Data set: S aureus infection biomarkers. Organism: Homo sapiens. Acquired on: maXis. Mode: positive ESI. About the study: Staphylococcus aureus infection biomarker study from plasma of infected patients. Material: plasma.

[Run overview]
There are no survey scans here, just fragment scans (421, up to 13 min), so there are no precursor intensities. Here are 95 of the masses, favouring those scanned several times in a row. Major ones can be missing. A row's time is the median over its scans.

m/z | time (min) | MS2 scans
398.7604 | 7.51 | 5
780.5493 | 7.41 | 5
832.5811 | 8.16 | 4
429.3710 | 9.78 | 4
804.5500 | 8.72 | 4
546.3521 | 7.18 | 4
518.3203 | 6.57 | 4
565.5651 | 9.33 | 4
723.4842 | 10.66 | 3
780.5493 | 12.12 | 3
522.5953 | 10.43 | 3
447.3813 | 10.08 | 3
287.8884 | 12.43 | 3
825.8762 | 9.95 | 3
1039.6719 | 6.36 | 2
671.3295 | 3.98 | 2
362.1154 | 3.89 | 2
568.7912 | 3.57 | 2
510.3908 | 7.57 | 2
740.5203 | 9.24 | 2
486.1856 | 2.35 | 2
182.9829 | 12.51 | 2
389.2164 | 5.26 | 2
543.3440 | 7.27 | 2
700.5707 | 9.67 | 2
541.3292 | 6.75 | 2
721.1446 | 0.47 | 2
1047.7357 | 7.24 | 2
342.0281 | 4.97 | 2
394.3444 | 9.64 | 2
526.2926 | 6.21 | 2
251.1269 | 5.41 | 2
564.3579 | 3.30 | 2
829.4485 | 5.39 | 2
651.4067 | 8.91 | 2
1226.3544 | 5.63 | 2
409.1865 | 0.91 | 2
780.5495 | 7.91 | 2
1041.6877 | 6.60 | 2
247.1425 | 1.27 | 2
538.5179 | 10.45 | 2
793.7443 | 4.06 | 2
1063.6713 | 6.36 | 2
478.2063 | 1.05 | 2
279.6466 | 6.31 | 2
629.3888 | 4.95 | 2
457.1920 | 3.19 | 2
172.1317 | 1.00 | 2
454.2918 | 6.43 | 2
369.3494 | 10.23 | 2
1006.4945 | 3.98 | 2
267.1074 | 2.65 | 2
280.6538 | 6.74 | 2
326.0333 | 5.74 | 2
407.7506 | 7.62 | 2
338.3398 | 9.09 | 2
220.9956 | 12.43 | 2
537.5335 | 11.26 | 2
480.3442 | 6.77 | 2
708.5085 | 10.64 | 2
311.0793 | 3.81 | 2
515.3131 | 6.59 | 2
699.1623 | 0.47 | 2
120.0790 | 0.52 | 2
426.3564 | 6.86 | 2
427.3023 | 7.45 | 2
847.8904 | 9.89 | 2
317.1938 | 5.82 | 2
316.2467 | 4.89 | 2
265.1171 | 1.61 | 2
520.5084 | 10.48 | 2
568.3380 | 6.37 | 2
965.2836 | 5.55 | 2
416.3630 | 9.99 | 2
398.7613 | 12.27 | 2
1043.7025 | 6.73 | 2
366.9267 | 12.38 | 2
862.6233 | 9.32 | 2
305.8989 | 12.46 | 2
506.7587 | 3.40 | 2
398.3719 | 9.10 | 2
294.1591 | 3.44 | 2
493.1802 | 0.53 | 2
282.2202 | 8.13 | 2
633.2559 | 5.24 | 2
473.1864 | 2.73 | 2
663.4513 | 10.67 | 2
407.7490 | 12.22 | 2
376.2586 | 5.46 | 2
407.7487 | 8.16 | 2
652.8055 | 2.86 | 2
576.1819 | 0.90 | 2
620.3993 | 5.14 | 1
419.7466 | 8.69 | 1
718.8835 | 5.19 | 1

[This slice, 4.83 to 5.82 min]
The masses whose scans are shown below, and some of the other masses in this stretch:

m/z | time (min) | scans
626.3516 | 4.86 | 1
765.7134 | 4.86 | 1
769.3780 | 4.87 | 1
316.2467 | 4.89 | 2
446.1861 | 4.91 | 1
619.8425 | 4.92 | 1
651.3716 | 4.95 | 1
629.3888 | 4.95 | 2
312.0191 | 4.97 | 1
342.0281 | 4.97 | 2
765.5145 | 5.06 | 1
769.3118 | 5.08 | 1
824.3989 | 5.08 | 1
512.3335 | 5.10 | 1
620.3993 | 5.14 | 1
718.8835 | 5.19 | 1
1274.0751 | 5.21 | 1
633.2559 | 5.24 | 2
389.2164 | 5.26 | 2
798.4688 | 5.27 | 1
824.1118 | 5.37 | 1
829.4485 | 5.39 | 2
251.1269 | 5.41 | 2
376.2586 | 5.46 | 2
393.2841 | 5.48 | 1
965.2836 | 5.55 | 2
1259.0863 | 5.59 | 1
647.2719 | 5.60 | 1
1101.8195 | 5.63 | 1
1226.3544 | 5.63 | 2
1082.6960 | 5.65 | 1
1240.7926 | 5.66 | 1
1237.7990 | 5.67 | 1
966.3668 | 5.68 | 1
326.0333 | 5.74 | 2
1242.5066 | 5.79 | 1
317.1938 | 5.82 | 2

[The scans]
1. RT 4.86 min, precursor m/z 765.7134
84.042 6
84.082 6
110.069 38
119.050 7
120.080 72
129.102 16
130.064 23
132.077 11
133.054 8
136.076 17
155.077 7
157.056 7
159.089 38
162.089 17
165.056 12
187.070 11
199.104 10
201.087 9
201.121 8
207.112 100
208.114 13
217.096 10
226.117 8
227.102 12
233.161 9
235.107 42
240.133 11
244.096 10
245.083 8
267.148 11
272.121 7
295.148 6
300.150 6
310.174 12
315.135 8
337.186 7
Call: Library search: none. No formula scored well. Small ions: 130.064 C9H8N+, 120.080 C8H10N+. Possible markers: 130.064 (indole methylene), 120.080 (phenylalanine immonium).

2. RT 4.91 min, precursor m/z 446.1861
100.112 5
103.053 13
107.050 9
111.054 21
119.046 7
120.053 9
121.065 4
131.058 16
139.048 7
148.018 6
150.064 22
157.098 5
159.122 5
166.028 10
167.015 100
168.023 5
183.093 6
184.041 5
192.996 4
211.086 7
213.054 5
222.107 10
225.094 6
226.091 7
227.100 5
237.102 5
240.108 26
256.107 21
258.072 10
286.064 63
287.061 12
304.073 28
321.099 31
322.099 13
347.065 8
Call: C21H28N5O4S+; most likely C21H27N5O4S as [M+H]+. No structure assigned. Class: Benzene and substituted derivatives.
Peak formulas, by exact mass:
- 321.099: C14H17N4O3S+
- 304.073: C14H14N3O3S+
- 287.061: C18H11N2S+
- 240.108: C9H14N5O3+
- 227.100: C10H15N2O4+
- 226.091: C8H12N5O3+
- 225.094: C12H17O2S+
- 213.054: C13H9O3+
- 211.086: C13H11N2O+
- 184.041: C8H10NO2S+
- 183.093: C9H15N2S+
- 167.015: C8H7O2S+
- 159.122: C6H15N4O+
- 150.064: C7H8N3O+
- 139.048: C6H7N2O2+
- 131.058: C8H7N2+
- 111.054: C5H7N2O+
- 103.053: C8H7+
- 100.112: C6H14N+

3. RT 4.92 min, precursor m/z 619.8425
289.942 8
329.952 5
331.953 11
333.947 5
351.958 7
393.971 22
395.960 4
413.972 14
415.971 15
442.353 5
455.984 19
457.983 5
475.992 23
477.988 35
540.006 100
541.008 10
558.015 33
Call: Reads as inorganic or metal-containing ion.

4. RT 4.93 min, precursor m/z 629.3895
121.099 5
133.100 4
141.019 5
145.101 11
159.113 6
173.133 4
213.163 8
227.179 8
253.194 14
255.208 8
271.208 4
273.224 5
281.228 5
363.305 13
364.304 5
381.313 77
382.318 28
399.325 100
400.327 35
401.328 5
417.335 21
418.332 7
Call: C33H57O11+; most likely C33H56O11 as [M+H]+. No structure assigned. Class: Steroids and steroid derivatives.
Peak formulas, by exact mass:
- 417.335: C27H45O3+
- 399.325: C27H43O2+
- 363.305: C20H43O5+
- 255.208: C19H27+
- 253.194: C19H25+
- 213.163: C16H21+
- 145.101: C11H13+
- 133.100: C10H13+
- 121.099: C9H13+

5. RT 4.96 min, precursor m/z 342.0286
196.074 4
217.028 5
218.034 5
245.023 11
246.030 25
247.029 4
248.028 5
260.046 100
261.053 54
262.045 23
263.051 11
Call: C15H14Cl2NO4+; most likely C15H13Cl2NO4 as [M+H]+. No structure assigned. Class: Benzene and substituted derivatives.
Possible structures for C15H13Cl2NO4 [M+H]+ (probability):
- 0.25 3'-hydroxy-4'-methoxydiclofenac, COc1cc(Cl)c(Nc2ccccc2CC(=O)O)c(Cl)c1O
- 0.06 COc1cc(Cl)c(Nc2ccc(O)cc2CC(=O)O)c(Cl)c1 (in silico)
- 0.05 COc1ccc(Nc2c(Cl)cc(O)cc2Cl)c(CC(=O)O)c1 (in silico)
- 0.64 other
Peak formulas, by exact mass:
- 260.046: C14H11ClNO2+ (loss of CH3ClO2)
- 246.030: C13H9ClNO2+ (loss of C2H5ClO2)
- 218.034: C12H9ClNO+
- 196.074: C13H10NO+

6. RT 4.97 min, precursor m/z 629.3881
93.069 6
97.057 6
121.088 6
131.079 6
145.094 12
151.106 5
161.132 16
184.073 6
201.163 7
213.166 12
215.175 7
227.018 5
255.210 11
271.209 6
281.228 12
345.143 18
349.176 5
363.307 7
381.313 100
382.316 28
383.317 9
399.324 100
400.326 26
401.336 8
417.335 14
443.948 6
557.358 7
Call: C33H57O11+; most likely C33H56O11 as [M+H]+. No structure assigned.

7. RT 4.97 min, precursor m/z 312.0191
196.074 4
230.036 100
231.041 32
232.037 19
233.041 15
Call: [M+H]+ of C14H11Cl2NO3: 5-Hydroxy Diclofenac, O=C(O)Cc1cc(O)ccc1Nc1c(Cl)cccc1Cl, or an isomer much like it. Class: Benzene and substituted derivatives.
Peak formulas, by exact mass:
- 230.036: C13H9ClNO+ (loss of CH3ClO2)
- 196.074: C13H10NO+

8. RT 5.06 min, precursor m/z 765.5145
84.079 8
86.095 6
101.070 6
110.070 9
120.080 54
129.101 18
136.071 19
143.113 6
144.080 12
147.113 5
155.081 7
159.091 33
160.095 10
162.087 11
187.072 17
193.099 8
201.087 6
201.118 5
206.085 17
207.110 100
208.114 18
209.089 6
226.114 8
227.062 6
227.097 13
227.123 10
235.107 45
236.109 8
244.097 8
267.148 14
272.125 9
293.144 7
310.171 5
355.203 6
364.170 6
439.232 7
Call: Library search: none. No formula scored well. Small ions: 144.080 C10H10N+, 120.080 C8H10N+, 101.070 C4H9N2O+, 86.095 C5H12N+, 84.079 C5H10N+. Possible markers: 120.080 (phenylalanine immonium).

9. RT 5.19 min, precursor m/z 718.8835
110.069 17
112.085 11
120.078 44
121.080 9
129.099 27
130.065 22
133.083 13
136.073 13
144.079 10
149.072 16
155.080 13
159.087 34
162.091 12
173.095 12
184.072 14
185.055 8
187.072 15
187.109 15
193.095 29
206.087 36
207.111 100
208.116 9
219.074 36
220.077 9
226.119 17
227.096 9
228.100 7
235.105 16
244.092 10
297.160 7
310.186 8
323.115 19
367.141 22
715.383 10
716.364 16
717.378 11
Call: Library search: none. No formula scored well. Small ions: 144.079 C10H10N+, 130.065 C9H8N+. Possible markers: 130.065 (indole methylene).

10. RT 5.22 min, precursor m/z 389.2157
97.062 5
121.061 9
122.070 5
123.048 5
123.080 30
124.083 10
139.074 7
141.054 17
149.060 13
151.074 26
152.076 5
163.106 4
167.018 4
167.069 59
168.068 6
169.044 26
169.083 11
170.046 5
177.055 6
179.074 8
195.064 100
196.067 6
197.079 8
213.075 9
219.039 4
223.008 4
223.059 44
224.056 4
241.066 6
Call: C19H33O8+; most likely C19H32O8 as [M+H]+. No structure assigned. A better scan would help confirm this.
Possible structures for C19H32O8 [M+H]+ (probability):
- 0.13 CC(C)(COC(=O)CCCCCCCC(=O)O)COC(=O)CCCC(=O)O (in silico)
- 0.87 other
Peak formulas, by exact mass:
- 213.075: C10H13O5+
- 197.079: C10H13O4+
- 195.064: C10H11O4+
- 169.083: C9H13O3+
- 167.069: C9H11O3+
- 167.018: C4H7O7+
- 151.074: C9H11O2+
- 141.054: C7H9O3+
- 139.074: C8H11O2+
- 123.080: C8H11O+

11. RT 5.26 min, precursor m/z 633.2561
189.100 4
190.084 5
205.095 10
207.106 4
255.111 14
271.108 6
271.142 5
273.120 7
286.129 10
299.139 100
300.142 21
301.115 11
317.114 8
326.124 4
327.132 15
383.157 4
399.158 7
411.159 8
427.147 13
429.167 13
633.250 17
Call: Tentative composition C33H37N4O9+.
Peak formulas, by exact mass:
- 633.250: precursor
- 429.167: C27H25O5+
- 399.158: C26H23O4+
- 383.157: C21H23N2O5+
- 326.124: C21H16N3O+
- 317.114: C21H17O3+
- 301.115: C16H17N2O4+
- 273.120: C15H17N2O3+
- 271.142: C16H19N2O2+
- 271.108: C20H15O+
- 255.111: C15H15N2O2+
- 207.106: C6H15N4O4+
- 205.095: C11H13N2O2+
- 190.084: C11H12NO2+
- 189.100: C11H13N2O+

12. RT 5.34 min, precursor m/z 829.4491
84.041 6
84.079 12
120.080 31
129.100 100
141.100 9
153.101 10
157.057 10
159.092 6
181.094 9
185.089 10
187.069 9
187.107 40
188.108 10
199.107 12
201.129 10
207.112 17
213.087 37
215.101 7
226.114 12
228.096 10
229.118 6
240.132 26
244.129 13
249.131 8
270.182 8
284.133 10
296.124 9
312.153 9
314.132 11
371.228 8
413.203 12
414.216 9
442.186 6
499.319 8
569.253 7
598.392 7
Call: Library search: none. No formula scored well. Small ions: 120.080 C8H10N+, 84.079 C5H10N+. Possible markers: 120.080 (phenylalanine immonium).

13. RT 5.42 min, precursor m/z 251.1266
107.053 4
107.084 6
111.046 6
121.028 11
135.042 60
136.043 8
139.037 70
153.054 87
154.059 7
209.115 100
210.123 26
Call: C14H19O4+; most likely C14H18O4 as [M+H]+. No structure assigned.
Peak formulas, by exact mass:
- 209.115: C12H17O3+ (loss of C2H2O)
- 153.054: C8H9O3+ (loss of C6H10O)
- 139.037: C7H7O3+
- 135.042: C8H7O2+
- 121.028: C7H5O2+
- 107.084: C8H11+

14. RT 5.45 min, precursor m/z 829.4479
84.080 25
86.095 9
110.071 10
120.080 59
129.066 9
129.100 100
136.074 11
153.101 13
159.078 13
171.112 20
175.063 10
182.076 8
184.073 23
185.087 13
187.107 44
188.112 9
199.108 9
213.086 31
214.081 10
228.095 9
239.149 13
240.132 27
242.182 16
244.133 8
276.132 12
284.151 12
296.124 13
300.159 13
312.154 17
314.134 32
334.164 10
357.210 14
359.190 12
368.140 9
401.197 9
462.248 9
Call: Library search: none. No formula scored well. Small ions: 120.080 C8H10N+, 86.095 C5H12N+, 84.080 C5H10N+. Possible markers: 120.080 (phenylalanine immonium), 84.080 (lysine or pipecolate immonium).

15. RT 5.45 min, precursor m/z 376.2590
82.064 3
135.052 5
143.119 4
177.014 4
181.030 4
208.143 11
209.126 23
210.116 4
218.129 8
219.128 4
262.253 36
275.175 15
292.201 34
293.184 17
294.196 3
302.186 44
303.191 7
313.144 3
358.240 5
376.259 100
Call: [M+H]+ of C21H33N3O3; best candidate, uncertain: CC(C)(C)C(=O)Nc1cc(NC(=O)C(C)(C)C)cc(NC(=O)C(C)(C)C)c1. Class: Benzene and substituted derivatives.
Possible structures for C21H33N3O3 [M+H]+ (probability):
- 0.66 CC(C)(C)C(=O)Nc1cc(NC(=O)C(C)(C)C)cc(NC(=O)C(C)(C)C)c1
- 0.34 other
Peak formulas, by exact mass:
- 376.259: precursor
- 293.184: C16H25N2O3+ (loss of C5H9N)
- 275.175: C16H23N2O2+
- 209.126: C11H17N2O2+
- 208.143: C11H18N3O+
- 82.064: C5H8N+

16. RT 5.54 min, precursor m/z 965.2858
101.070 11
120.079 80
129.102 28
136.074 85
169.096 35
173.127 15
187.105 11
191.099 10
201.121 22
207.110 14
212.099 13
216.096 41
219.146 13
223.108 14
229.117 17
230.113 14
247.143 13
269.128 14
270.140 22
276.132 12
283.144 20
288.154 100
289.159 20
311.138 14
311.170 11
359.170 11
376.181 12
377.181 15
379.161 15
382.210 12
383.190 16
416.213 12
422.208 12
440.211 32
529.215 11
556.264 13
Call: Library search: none. No formula scored well. Small ions: 120.079 C8H10N+, 101.070 C4H9N2O+. Possible markers: 120.079 (phenylalanine immonium).

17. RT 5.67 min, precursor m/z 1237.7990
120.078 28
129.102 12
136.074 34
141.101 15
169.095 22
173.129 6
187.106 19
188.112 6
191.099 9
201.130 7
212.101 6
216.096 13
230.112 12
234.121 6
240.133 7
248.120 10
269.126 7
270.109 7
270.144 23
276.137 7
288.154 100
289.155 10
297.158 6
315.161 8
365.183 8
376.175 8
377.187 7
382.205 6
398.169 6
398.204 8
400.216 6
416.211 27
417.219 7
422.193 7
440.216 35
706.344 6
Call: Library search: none. No formula scored well. Small ions: 129.102 C6H13N2O+.

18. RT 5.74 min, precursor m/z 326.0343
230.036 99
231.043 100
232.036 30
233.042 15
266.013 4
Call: C15H14Cl2NO3+; most likely C15H13Cl2NO3 as [M+H]+. No structure assigned. Class: Benzene and substituted derivatives.
Possible structures for C15H13Cl2NO3 [M+H]+ (probability):
- 0.07 COC(=O)Cc1ccccc1Nc1c(Cl)cc(O)cc1Cl (in silico)
- 0.03 methyl 2-[2-(2,6-dichloroanilino)-5-hydroxyphenyl]acetate, COC(=O)Cc1cc(O)ccc1Nc1c(Cl)cccc1Cl (in silico)
- 0.03 COC(=O)Cc1ccccc1Nc1c(Cl)ccc(O)c1Cl (in silico)
- 0.87 other
Peak formulas, by exact mass:
- 266.013: C13H10Cl2NO+ (loss of C2H4O2)
- 230.036: C13H9ClNO+ (loss of C2H5ClO2)

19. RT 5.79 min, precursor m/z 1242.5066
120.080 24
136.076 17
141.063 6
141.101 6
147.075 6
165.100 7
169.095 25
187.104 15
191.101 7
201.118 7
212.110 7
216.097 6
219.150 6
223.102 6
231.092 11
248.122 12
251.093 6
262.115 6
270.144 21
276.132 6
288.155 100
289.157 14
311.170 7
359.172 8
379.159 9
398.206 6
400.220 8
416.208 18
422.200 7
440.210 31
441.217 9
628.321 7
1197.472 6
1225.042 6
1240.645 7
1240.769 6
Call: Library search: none. No formula scored well. Small ions: 136.076 C8H10NO+, 120.080 C8H10N+. Possible markers: 136.076 (tyrosine immonium), 120.080 (phenylalanine immonium).

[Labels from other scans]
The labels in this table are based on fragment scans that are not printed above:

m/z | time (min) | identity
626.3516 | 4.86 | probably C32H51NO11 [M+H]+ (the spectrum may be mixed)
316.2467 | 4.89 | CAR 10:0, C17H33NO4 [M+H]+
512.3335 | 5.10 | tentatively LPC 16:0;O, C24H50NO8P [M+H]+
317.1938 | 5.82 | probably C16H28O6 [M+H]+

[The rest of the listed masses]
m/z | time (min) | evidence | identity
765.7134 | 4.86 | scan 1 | unknown
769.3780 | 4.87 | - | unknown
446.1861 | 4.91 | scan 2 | probably C21H27N5O4S [M+H]+
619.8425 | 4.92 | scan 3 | probably an inorganic or metal-containing ion
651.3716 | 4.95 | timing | probably [M+Na]+ of the molecule that gives 629.3888 (C33H56O11)
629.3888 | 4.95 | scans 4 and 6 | probably C33H56O11 [M+H]+
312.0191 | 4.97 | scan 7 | 5-Hydroxy Diclofenac or an isomer, C14H11Cl2NO3 [M+H]+
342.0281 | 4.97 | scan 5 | probably C15H13Cl2NO4 [M+H]+
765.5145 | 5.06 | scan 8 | unknown
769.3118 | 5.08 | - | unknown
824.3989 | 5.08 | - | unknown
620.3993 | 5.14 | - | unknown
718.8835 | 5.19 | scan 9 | unknown
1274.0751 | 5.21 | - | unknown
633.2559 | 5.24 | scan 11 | tentatively C33H37N4O9+
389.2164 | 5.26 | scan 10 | probably C19H32O8 [M+H]+
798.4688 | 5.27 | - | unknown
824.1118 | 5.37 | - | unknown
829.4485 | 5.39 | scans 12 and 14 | unknown
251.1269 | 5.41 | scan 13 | probably C14H18O4 [M+H]+
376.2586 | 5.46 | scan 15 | tentatively CC(C)(C)C(=O)Nc1cc(NC(=O)C(C)(C)C)cc(NC(=O)C(C)(C)C)c1, C21H33N3O3 [M+H]+, usually a lab contaminant
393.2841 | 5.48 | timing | probably [M+NH4]+ of the molecule that gives 376.2586 (C21H33N3O3), usually a lab contaminant
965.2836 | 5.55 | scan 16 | unknown
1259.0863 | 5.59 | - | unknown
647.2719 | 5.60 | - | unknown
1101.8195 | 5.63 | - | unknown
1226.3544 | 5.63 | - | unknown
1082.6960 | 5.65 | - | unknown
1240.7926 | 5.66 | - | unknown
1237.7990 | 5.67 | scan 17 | unknown
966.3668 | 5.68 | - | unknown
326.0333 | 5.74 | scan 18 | probably C15H13Cl2NO3 [M+H]+
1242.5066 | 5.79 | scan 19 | unknown

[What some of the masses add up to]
- At 4.95 min, 2 masses probably come from one molecule, C33H56O11: 629.3888 [M+H]+ and 651.3716 [M+Na]+.
- At 5.46 min, 2 masses probably come from one molecule, tentatively CC(C)(C)C(=O)Nc1cc(NC(=O)C(C)(C)C)cc(NC(=O)C(C)(C)C)c1 (C21H33N3O3), usually a lab contaminant: 376.2586 [M+H]+ and 393.2841 [M+NH4]+.